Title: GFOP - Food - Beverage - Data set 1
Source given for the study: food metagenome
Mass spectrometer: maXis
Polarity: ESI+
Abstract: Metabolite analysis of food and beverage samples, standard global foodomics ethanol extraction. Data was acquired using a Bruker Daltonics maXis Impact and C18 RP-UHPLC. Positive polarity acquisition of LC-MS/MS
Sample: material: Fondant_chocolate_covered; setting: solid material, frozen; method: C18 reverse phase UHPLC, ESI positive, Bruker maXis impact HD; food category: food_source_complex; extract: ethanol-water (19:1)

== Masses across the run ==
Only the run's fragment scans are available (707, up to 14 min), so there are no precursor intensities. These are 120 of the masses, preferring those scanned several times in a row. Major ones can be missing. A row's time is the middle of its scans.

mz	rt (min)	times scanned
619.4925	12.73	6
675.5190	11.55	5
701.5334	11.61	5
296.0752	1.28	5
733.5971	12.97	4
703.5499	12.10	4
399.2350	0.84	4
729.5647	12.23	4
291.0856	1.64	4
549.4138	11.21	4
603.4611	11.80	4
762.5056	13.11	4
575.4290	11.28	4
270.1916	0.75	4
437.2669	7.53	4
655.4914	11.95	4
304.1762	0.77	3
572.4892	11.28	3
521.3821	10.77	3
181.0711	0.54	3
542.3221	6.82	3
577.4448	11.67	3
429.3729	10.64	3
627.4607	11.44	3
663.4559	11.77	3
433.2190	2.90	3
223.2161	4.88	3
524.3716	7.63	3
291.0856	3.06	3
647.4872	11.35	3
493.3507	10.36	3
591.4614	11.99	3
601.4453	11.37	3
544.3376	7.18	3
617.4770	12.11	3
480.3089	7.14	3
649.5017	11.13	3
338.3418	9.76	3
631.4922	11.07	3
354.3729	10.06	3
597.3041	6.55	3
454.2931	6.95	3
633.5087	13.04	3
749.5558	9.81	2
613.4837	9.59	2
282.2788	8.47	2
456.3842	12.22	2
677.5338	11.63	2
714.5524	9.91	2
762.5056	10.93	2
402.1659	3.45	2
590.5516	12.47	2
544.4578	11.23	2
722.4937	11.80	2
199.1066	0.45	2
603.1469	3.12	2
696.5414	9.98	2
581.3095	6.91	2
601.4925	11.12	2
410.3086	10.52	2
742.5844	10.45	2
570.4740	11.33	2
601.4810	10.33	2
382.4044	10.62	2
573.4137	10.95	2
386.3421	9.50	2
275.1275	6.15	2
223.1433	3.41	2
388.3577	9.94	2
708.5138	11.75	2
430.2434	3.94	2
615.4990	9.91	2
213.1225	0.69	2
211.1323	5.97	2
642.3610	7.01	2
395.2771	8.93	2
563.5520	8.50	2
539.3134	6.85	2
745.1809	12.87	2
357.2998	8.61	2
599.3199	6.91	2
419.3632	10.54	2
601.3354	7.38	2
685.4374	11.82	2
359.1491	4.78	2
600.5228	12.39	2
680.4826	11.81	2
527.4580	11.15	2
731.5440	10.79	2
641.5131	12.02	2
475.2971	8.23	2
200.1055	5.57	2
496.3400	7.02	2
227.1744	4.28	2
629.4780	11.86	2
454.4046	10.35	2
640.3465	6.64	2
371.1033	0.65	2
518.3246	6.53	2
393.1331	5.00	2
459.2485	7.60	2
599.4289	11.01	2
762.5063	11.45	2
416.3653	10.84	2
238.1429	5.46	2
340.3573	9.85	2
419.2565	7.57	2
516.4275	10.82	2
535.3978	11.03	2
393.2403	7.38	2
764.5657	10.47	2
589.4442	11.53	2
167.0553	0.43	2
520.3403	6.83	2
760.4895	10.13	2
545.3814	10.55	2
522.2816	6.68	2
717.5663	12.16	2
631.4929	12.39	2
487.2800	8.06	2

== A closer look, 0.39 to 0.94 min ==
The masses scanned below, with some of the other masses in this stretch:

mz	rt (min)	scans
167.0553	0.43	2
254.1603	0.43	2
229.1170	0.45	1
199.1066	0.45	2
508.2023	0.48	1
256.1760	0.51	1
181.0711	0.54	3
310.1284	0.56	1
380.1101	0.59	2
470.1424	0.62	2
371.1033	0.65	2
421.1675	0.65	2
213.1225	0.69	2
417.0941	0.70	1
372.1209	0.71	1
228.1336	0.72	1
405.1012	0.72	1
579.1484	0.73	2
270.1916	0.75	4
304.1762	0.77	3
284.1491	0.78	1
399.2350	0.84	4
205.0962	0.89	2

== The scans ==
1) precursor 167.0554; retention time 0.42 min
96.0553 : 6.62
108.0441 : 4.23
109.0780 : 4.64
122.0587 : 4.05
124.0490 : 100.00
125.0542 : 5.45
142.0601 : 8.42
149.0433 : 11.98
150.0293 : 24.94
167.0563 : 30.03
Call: C6H7N4O2+; most likely C6H6N4O2 as [M+H]+. No structure assigned.
Peak formulas, by exact mass:
  167.0563 = C6H7N4O2+ precursor
  150.0293 = C6H4N3O2+ (NH3 lost)
  124.0490 = C5H6N3O+ (HNCO lost)
  96.0553 = C4H6N3+ (C2HNO2 lost)
Structure candidates for C6H6N4O2 [M+H]+, most likely first:
  7-methylxanthine, Cn1cnc2nc(O)nc(O)c21, p=0.12
  Cn1c(O)nc(O)c2ncnc1-2 (in silico), p=0.05
  not listed, p=0.83

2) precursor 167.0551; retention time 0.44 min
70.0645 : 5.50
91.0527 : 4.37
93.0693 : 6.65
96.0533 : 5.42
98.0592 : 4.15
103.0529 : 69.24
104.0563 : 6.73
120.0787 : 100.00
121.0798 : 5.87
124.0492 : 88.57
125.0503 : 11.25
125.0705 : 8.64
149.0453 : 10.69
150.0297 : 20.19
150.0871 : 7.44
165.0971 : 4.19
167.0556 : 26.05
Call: Best ion formula, uncertain: C6H7N4O2+. This scan alone may not settle the call. Some main peaks are unassigned, so the spectrum may be mixed.

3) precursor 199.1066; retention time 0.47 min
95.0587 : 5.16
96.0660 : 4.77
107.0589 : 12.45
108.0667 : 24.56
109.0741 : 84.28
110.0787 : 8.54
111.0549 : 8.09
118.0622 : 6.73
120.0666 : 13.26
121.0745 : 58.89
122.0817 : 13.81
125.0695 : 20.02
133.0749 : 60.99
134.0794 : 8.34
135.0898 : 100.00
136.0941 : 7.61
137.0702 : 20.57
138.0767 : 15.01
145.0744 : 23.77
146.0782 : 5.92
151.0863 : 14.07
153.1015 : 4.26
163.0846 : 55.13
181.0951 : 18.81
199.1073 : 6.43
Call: C9H15N2O3+; most likely C9H14N2O3 as [M+H]+. No structure assigned. Class: Diazines.
Peak formulas, by exact mass:
  199.1073 = C9H15N2O3+ precursor
  181.0951 = C9H13N2O2+ (H2O lost)
  163.0846 = C9H11N2O+ (2 H2O lost)
  153.1015 = C8H13N2O+ (CH2O2 lost)
  151.0863 = C8H11N2O+ (CH4O2 lost)
  145.0744 = C9H9N2+ (3 H2O lost)
  138.0767 = C7H10N2O+•
  137.0702 = C7H9N2O+ (C2H6O2 lost)
  135.0898 = C8H11N2+ (CH2O2 + H2O lost)
  133.0749 = C8H9N2+
  125.0695 = C6H9N2O+ (C3H6O2 lost)
  122.0817 = C7H10N2+•
  121.0745 = C7H9N2+ (C2H6O3 lost)
  120.0666 = C7H8N2+•
  111.0549 = C5H7N2O+ (C4H8O2 lost)
  109.0741 = C6H9N2+ (C3H6O3 lost)
  108.0667 = C6H8N2+•
  107.0589 = C6H7N2+ (C3H8O3 lost)
  95.0587 = C5H7N2+ (C4H8O3 lost)
Structure candidates for C9H14N2O3 [M+H]+, most likely first:
  2-Methyl-3-(2',3',4'-trihydroxybutyl)pyrazine, Cc1nccnc1CC(O)C(O)CO, p=0.36
  4-(6-methylpyrazin-2-yl)butane-1,2,3-triol, Cc1cncc(CC(O)C(O)CO)n1, p=0.17
  not listed, p=0.47

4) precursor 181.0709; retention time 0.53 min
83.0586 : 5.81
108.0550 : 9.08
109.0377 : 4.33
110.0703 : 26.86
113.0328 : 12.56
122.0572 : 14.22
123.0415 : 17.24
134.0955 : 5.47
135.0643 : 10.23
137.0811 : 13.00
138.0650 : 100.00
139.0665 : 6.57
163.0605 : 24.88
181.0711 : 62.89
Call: [M+H]+, C7H8N4O2, Cn1cnc2c1c(=O)[nH]c(=O)n2C, Theobromine [level 2].
Peak formulas, by exact mass:
  181.0711 = C7H9N4O2+ precursor
  163.0605 = C7H7N4O+ (H2O lost)
  138.0650 = C6H8N3O+ (HNCO lost)
  137.0811 = C6H9N4+ (CO2 lost)
  135.0643 = C6H7N4+ (CH2O2 lost)
  122.0572 = C5H6N4+•
  113.0328 = C4H5N2O2+ (C3H4N2 lost)
  110.0703 = C5H8N3+ (C2HNO2 lost)
  108.0550 = C5H6N3+ (C2H3NO2 lost)
  83.0586 = C4H7N2+ (C3H2N2O2 lost)

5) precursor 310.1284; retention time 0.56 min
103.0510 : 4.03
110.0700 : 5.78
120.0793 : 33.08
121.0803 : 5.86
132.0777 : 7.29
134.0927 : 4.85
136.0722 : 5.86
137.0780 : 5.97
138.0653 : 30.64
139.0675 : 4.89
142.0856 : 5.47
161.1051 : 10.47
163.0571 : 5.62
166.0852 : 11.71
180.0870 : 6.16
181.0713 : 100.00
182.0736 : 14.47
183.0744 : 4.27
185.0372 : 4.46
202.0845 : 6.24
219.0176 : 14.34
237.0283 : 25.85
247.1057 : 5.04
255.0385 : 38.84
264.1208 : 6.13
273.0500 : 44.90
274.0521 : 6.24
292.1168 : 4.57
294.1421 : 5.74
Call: Ion formula C15H20NO6+; adduct and structure open. This scan alone may not settle the call.
Peak formulas, by exact mass:
  292.1168 = C15H18NO5+ (H2O lost)
  264.1208 = C14H18NO4+ (CH2O2 lost)
  202.0845 = C12H12NO2+ (C3H8O4 lost)
  181.0713 = C9H11NO3+•
  166.0852 = C9H12NO2+ (C6H8O4 lost)
  142.0856 = C7H12NO2+ (C8H8O4 lost)
  138.0653 = C8H10O2+•
  120.0793 = C8H10N+ (C7H10O6 lost)
Structure candidates for C15H21NO7 [M+H-H2O]+, most likely first:
  O=CC(NC(Cc1ccccc1)C(=O)O)C(O)C(O)C(O)CO, p=0.25
  not listed, p=0.75

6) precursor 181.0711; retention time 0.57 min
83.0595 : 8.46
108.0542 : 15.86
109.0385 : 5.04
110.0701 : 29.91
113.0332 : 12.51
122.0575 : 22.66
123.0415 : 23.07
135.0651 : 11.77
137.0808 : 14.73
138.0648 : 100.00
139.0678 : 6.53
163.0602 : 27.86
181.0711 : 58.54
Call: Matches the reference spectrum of Theobromine. Formula C7H8N4O2, ion [M+H]+, structure Cn1cnc2c1c(=O)[nH]c(=O)n2C.
Peak formulas, by exact mass:
  181.0711 = C7H9N4O2+ precursor
  163.0602 = C7H7N4O+ (H2O lost)
  138.0648 = C6H8N3O+ (HNCO lost)
  137.0808 = C6H9N4+ (CO2 lost)
  135.0651 = C6H7N4+ (CH2O2 lost)
  123.0415 = C5H5N3O+•
  122.0575 = C5H6N4+•
  113.0332 = C4H5N2O2+ (C3H4N2 lost)
  110.0701 = C5H8N3+ (C2HNO2 lost)
  109.0385 = C5H5N2O+ (C2H4N2O lost)
  108.0542 = C5H6N3+ (C2H3NO2 lost)
  83.0595 = C4H7N2+ (C3H2N2O2 lost)

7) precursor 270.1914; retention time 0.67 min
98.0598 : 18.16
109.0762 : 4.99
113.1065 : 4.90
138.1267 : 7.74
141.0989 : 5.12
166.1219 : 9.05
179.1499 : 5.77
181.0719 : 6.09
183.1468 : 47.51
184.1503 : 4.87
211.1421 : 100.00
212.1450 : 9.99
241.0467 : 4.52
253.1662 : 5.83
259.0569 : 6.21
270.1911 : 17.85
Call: C12H24N5O2+; most likely C12H23N5O2 as [M+H]+. No structure assigned. Class: Carboxylic acids and derivatives.
Peak formulas, by exact mass:
  270.1911 = C12H24N5O2+ precursor
  211.1421 = C11H19N2O2+ (CH5N3 lost)
  183.1468 = C10H19N2O+ (C2H5N3O lost)
  179.1499 = C6H19N4O2+ (C6H5N lost)
  166.1219 = C10H16NO+ (C2H8N4O lost)
  138.1267 = C9H16N+ (C3H8N4O2 lost)
  113.1065 = C6H13N2+ (C6H11N3O2 lost)
  98.0598 = C5H8NO+ (C7H16N4O lost)
Structure candidates for C12H23N5O2 [M+H]+, most likely first:
  cyclo(L-Leu-Arg), CC(C)CC1NC(=O)C(CCCNC(=N)N)NC1=O, p=0.44
  CCC(C)C1NC(=O)C(CCCNC(=N)N)NC1=O (in silico), p=0.07
  not listed, p=0.49

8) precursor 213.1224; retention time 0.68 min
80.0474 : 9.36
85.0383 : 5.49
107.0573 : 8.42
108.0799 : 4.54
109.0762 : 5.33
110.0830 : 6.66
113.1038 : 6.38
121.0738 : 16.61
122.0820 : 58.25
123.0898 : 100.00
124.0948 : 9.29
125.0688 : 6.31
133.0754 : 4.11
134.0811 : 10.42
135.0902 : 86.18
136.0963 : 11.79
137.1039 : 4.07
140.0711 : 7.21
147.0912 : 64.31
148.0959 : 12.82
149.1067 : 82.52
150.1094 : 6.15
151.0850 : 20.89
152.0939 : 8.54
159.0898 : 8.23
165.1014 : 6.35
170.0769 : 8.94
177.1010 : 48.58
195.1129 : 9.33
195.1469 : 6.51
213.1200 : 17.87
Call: C10H17N2O3+; most likely C10H16N2O3 as [M+H]+. No structure assigned.
Peak formulas, by exact mass:
  213.1200 = C10H17N2O3+ precursor
  177.1010 = C10H13N2O+ (2 H2O lost)
  165.1014 = C9H13N2O+ (CH4O2 lost)
  159.0898 = C10H11N2+ (3 H2O lost)
  151.0850 = C8H11N2O+ (C2H6O2 lost)
  149.1067 = C9H13N2+ (CH2O2 + H2O lost)
  147.0912 = C9H11N2+
  135.0902 = C8H11N2+ (C2H6O3 lost)
  133.0754 = C8H9N2+
  125.0688 = C6H9N2O+ (C4H8O2 lost)
  123.0898 = C7H11N2+ (C3H6O3 lost)
  122.0820 = C7H10N2+•
  108.0799 = C7H10N+ (C3H7NO3 lost)
  85.0383 = C3H5N2O+ (C7H12O2 lost)
Structure candidates for C10H16N2O3 [M+H]+, most likely first:
  4-(5,6-dimethylpyrazin-2-yl)butane-1,2,3-triol, Cc1ncc(CC(O)C(O)CO)nc1C, p=0.13
  Cc1cnc(C)c(CC(O)C(O)CO)n1 (in silico), p=0.06
  Cc1cnc(CC(O)C(O)CO)c(C)n1 (in silico), p=0.03
  not listed, p=0.78

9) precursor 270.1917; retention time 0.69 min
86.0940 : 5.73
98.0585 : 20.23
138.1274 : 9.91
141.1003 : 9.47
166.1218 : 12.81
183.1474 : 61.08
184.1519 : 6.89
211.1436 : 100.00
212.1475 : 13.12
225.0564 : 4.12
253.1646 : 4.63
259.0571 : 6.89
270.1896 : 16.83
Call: C12H24N5O2+; most likely C12H23N5O2 as [M+H]+. No structure assigned. Class: Carboxylic acids and derivatives.
Peak formulas, by exact mass:
  270.1896 = C12H24N5O2+ precursor
  253.1646 = C12H21N4O2+ (NH3 lost)
  211.1436 = C11H19N2O2+ (CH5N3 lost)
  183.1474 = C10H19N2O+ (C2H5N3O lost)
  166.1218 = C10H16NO+ (C2H8N4O lost)
  141.1003 = C7H13N2O+ (C5H11N3O lost)
  138.1274 = C9H16N+ (C3H8N4O2 lost)
  98.0585 = C5H8NO+ (C7H16N4O lost)
Structure candidates for C12H23N5O2 [M+H]+, most likely first:
  cyclo(L-Leu-Arg), CC(C)CC1NC(=O)C(CCCNC(=N)N)NC1=O, p=0.44
  CCC(C)C1NC(=O)C(CCCNC(=N)N)NC1=O (in silico), p=0.07
  not listed, p=0.49

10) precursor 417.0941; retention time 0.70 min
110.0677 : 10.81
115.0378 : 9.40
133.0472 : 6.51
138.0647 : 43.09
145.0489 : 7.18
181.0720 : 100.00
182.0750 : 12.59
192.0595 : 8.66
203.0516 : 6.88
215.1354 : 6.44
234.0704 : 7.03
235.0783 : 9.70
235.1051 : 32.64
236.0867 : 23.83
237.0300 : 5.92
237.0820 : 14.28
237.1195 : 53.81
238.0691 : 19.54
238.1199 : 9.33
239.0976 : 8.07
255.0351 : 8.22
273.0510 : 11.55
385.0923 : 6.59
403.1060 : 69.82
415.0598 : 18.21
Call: By mass alone: 138.0647 C6H8N3O+, 115.0378 C5H7O3+. Formula: undetermined. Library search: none.

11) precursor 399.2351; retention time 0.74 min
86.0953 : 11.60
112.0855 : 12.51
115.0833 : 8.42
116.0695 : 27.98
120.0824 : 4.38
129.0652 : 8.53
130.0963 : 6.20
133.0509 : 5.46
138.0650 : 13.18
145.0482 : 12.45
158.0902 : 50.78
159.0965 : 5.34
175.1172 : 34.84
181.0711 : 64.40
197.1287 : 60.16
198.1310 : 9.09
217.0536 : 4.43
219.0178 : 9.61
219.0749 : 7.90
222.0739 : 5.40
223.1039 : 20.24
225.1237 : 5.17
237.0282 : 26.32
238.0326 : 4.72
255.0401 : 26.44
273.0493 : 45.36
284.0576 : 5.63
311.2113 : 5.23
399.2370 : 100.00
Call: By mass alone: 116.0695 C5H10NO2+, 112.0855 C5H10N3+, 86.0953 C5H12N+. Formula: undetermined. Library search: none.

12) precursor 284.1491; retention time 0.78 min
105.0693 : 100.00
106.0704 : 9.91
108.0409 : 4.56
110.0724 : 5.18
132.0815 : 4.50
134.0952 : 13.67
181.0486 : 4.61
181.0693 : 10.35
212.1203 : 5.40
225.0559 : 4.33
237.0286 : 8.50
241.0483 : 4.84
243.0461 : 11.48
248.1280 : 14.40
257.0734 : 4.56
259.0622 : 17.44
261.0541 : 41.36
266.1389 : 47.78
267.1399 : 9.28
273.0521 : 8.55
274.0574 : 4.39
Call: Ion formula C14H22NO5+; adduct and structure open. This scan alone may not settle the call.

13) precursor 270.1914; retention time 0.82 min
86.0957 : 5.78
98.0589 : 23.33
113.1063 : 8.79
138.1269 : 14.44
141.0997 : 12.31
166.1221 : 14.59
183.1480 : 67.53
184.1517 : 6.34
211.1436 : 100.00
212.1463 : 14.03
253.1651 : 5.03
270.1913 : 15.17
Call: C12H24N5O2+; most likely C12H23N5O2 as [M+H]+. No structure assigned.
Peak formulas, by exact mass:
  270.1913 = C12H24N5O2+ precursor
  253.1651 = C12H21N4O2+ (NH3 lost)
  211.1436 = C11H19N2O2+ (CH5N3 lost)
  183.1480 = C10H19N2O+ (C2H5N3O lost)
  166.1221 = C10H16NO+ (C2H8N4O lost)
  138.1269 = C9H16N+ (C3H8N4O2 lost)
  113.1063 = C6H13N2+ (C6H11N3O2 lost)
  98.0589 = C5H8NO+ (C7H16N4O lost)
  86.0957 = C5H12N+ (C7H12N4O2 lost)
Structure candidates for C12H23N5O2 [M+H]+, most likely first:
  cyclo(L-Leu-Arg), CC(C)CC1NC(=O)C(CCCNC(=N)N)NC1=O, p=0.44
  CCC(C)C1NC(=O)C(CCCNC(=N)N)NC1=O (in silico), p=0.07
  not listed, p=0.49

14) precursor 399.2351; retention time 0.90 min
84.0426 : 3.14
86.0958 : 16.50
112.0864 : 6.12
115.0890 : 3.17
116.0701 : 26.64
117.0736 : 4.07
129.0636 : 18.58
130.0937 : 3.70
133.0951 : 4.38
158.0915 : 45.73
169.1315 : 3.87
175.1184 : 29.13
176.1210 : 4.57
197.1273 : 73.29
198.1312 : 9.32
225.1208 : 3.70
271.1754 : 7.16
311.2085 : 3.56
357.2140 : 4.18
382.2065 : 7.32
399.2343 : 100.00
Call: C17H31N6O5+; most likely C17H30N6O5 as [M+H]+. No structure assigned. Class: Polypeptides.
Peak formulas, by exact mass:
  399.2343 = C17H31N6O5+ precursor
  382.2065 = C17H28N5O5+ (NH3 lost)
  225.1208 = C11H17N2O3+ (C6H14N4O2 lost)
  197.1273 = C10H17N2O2+
  175.1184 = C6H15N4O2+
  169.1315 = C9H17N2O+
  158.0915 = C6H12N3O2+
  133.0951 = C5H13N2O2+
  116.0701 = C5H10NO2+
  112.0864 = C5H10N3+
  86.0958 = C5H12N+
Structure candidates for C17H30N6O5 [M+H]+, most likely first:
  CC(C)CC(NC(=O)C1CCC(=O)N1)C(=O)NC(CCCN=C(N)N)C(=O)O, p=0.45
  Pyroglutamylisoleucylarginine, CCC(C)C(NC(=O)C1CCC(=O)N1)C(=O)NC(CCCN=C(N)N)C(=O)O, p=0.12
  not listed, p=0.43

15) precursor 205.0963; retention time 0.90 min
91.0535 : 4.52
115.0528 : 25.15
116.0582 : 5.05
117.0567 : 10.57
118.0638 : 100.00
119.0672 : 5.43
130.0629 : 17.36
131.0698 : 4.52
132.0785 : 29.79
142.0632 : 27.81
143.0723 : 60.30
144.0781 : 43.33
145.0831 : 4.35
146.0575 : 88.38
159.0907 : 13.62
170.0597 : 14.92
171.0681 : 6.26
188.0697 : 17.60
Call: Neutral formula C11H12N2O2 ([M+H]+); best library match Tryptophan, SMILES [nH]1cc(CC(N)C(=O)O)c2ccccc12.
Peak formulas, by exact mass:
  188.0697 = C11H10NO2+ (NH3 lost)
  170.0597 = C11H8NO+ (H2O + NH3 lost)
  159.0907 = C10H11N2+ tryptophan immonium
  143.0723 = C10H9N+•
  142.0632 = C10H8N+ (CH5NO2 lost)
  130.0629 = C9H8N+ indolylmethyl (quinolinium)
  118.0638 = C8H8N+ (C3H5NO2 lost)
  117.0567 = C8H7N+•
  115.0528 = C9H7+ (C2H6N2O2 lost)
  91.0535 = C7H7+ (C4H6N2O2 lost)

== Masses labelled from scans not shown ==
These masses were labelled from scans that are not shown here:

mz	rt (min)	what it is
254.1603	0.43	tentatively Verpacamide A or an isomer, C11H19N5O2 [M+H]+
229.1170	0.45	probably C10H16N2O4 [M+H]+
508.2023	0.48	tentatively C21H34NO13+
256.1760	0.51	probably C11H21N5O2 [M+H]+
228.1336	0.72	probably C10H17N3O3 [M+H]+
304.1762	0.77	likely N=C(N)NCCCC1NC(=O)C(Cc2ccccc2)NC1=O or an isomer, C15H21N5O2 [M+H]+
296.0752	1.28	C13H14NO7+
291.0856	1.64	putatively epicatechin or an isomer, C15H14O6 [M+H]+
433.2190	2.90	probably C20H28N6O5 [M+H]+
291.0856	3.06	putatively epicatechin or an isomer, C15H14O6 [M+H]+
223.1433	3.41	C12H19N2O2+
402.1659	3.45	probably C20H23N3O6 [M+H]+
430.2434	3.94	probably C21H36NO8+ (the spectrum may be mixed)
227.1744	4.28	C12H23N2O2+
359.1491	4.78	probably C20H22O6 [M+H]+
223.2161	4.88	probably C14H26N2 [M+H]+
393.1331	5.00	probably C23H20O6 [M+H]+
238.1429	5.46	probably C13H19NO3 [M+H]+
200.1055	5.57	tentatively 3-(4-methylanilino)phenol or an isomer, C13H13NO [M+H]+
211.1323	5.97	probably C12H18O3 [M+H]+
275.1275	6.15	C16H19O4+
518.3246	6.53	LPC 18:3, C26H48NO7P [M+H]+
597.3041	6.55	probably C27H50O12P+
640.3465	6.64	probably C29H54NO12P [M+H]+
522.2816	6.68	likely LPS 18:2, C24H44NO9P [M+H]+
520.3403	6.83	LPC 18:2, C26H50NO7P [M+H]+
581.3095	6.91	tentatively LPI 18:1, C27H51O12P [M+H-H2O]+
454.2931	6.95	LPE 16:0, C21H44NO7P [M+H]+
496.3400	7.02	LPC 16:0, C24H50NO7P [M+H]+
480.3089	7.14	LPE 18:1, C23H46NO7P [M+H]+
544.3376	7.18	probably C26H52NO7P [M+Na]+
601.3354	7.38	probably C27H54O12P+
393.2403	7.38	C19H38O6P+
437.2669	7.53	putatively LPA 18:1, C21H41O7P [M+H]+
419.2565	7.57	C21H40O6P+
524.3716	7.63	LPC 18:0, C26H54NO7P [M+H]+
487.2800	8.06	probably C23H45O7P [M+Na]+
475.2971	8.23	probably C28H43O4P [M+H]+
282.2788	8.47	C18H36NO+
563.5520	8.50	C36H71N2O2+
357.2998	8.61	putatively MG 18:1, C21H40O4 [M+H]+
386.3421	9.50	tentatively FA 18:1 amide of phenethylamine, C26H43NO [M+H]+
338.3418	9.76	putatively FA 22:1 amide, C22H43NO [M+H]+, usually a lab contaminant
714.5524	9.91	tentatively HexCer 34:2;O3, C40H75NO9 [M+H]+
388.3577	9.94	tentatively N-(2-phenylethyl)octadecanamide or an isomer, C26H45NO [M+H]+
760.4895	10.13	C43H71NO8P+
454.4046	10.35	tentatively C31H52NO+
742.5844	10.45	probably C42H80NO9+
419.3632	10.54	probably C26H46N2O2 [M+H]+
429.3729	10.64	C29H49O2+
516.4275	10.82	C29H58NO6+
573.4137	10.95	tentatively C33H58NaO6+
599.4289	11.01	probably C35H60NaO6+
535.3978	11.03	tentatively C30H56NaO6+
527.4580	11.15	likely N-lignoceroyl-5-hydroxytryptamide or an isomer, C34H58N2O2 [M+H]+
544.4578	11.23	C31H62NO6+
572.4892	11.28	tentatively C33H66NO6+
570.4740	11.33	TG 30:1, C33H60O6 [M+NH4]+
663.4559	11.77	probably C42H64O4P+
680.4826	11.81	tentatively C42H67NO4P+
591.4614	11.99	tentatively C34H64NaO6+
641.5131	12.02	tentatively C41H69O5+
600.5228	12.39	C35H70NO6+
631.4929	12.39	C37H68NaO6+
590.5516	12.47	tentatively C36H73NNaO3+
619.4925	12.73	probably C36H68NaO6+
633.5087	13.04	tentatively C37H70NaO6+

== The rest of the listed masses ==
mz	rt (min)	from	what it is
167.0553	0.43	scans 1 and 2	probably C6H6N4O2 [M+H]+
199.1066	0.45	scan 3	probably C9H14N2O3 [M+H]+
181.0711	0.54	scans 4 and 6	putatively Theobromine, C7H8N4O2 [M+H]+
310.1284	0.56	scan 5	probably C15H20NO6+
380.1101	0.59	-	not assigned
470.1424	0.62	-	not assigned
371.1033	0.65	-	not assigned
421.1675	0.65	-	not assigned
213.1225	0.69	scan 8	probably C10H16N2O3 [M+H]+
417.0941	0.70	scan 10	not assigned
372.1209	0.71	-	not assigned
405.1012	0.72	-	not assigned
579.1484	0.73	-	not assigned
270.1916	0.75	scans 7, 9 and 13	probably C12H23N5O2 [M+H]+
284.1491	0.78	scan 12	probably C14H22NO5+
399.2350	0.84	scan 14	probably C17H30N6O5 [M+H]+
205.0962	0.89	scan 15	putatively Tryptophan, C11H12N2O2 [M+H]+
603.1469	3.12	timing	probably [2M+Na]+ of the molecule that gives 291.0856 (putatively epicatechin or an isomer)
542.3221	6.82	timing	probably [M+Na]+ of the molecule that gives 520.3403 (LPC 18:2)
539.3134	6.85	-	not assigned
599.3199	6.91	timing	probably [M+H]+ of the molecule that gives 581.3095 (tentatively LPI 18:1)
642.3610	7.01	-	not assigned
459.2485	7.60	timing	probably [M+Na]+ of the molecule that gives 437.2669 (putatively LPA 18:1)
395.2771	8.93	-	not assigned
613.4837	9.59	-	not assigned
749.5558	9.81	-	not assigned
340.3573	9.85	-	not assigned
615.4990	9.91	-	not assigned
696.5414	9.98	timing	probably [M+H-H2O]+ of the molecule that gives 714.5524 (tentatively HexCer 34:2;O3)
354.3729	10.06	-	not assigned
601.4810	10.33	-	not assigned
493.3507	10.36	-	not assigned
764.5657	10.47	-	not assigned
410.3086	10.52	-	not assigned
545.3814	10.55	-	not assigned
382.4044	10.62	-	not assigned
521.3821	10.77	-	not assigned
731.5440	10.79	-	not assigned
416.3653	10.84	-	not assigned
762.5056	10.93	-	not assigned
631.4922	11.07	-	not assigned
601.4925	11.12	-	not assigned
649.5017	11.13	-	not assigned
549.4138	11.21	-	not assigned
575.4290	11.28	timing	probably [M+Na]+ of the molecule that gives 570.4740 (TG 30:1)
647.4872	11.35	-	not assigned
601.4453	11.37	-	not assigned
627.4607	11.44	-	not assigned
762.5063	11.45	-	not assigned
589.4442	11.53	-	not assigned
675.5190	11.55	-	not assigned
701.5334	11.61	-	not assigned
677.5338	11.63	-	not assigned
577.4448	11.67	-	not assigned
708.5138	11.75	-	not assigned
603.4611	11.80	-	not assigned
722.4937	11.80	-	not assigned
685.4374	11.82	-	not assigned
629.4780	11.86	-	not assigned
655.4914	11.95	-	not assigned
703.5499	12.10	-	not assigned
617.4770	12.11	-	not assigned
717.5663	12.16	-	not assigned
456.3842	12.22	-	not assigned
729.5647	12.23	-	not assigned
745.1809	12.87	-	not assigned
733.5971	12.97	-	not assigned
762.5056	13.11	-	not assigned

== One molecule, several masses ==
- At 3.06 min, 2 masses probably come from one molecule, putatively epicatechin or an isomer (C15H14O6): 291.0856 [M+H]+ and 603.1469 [2M+Na]+.
- At 6.83 min, 2 masses probably come from one molecule, LPC 18:2 (C26H50NO7P): 520.3403 [M+H]+ and 542.3221 [M+Na]+.
- At 6.91 min, 2 masses probably come from one molecule, tentatively LPI 18:1 (C27H51O12P): 581.3095 [M+H-H2O]+ and 599.3199 [M+H]+.
- At 7.53 min, 2 masses probably come from one molecule, putatively LPA 18:1 (C21H41O7P): 437.2669 [M+H]+ and 459.2485 [M+Na]+.
- At 9.91 min, 2 masses probably come from one molecule, tentatively HexCer 34:2;O3 (C40H75NO9): 714.5524 [M+H]+ and 696.5414 [M+H-H2O]+.
- At 11.33 min, 2 masses probably come from one molecule, TG 30:1 (C33H60O6): 570.4740 [M+NH4]+ and 575.4290 [M+Na]+.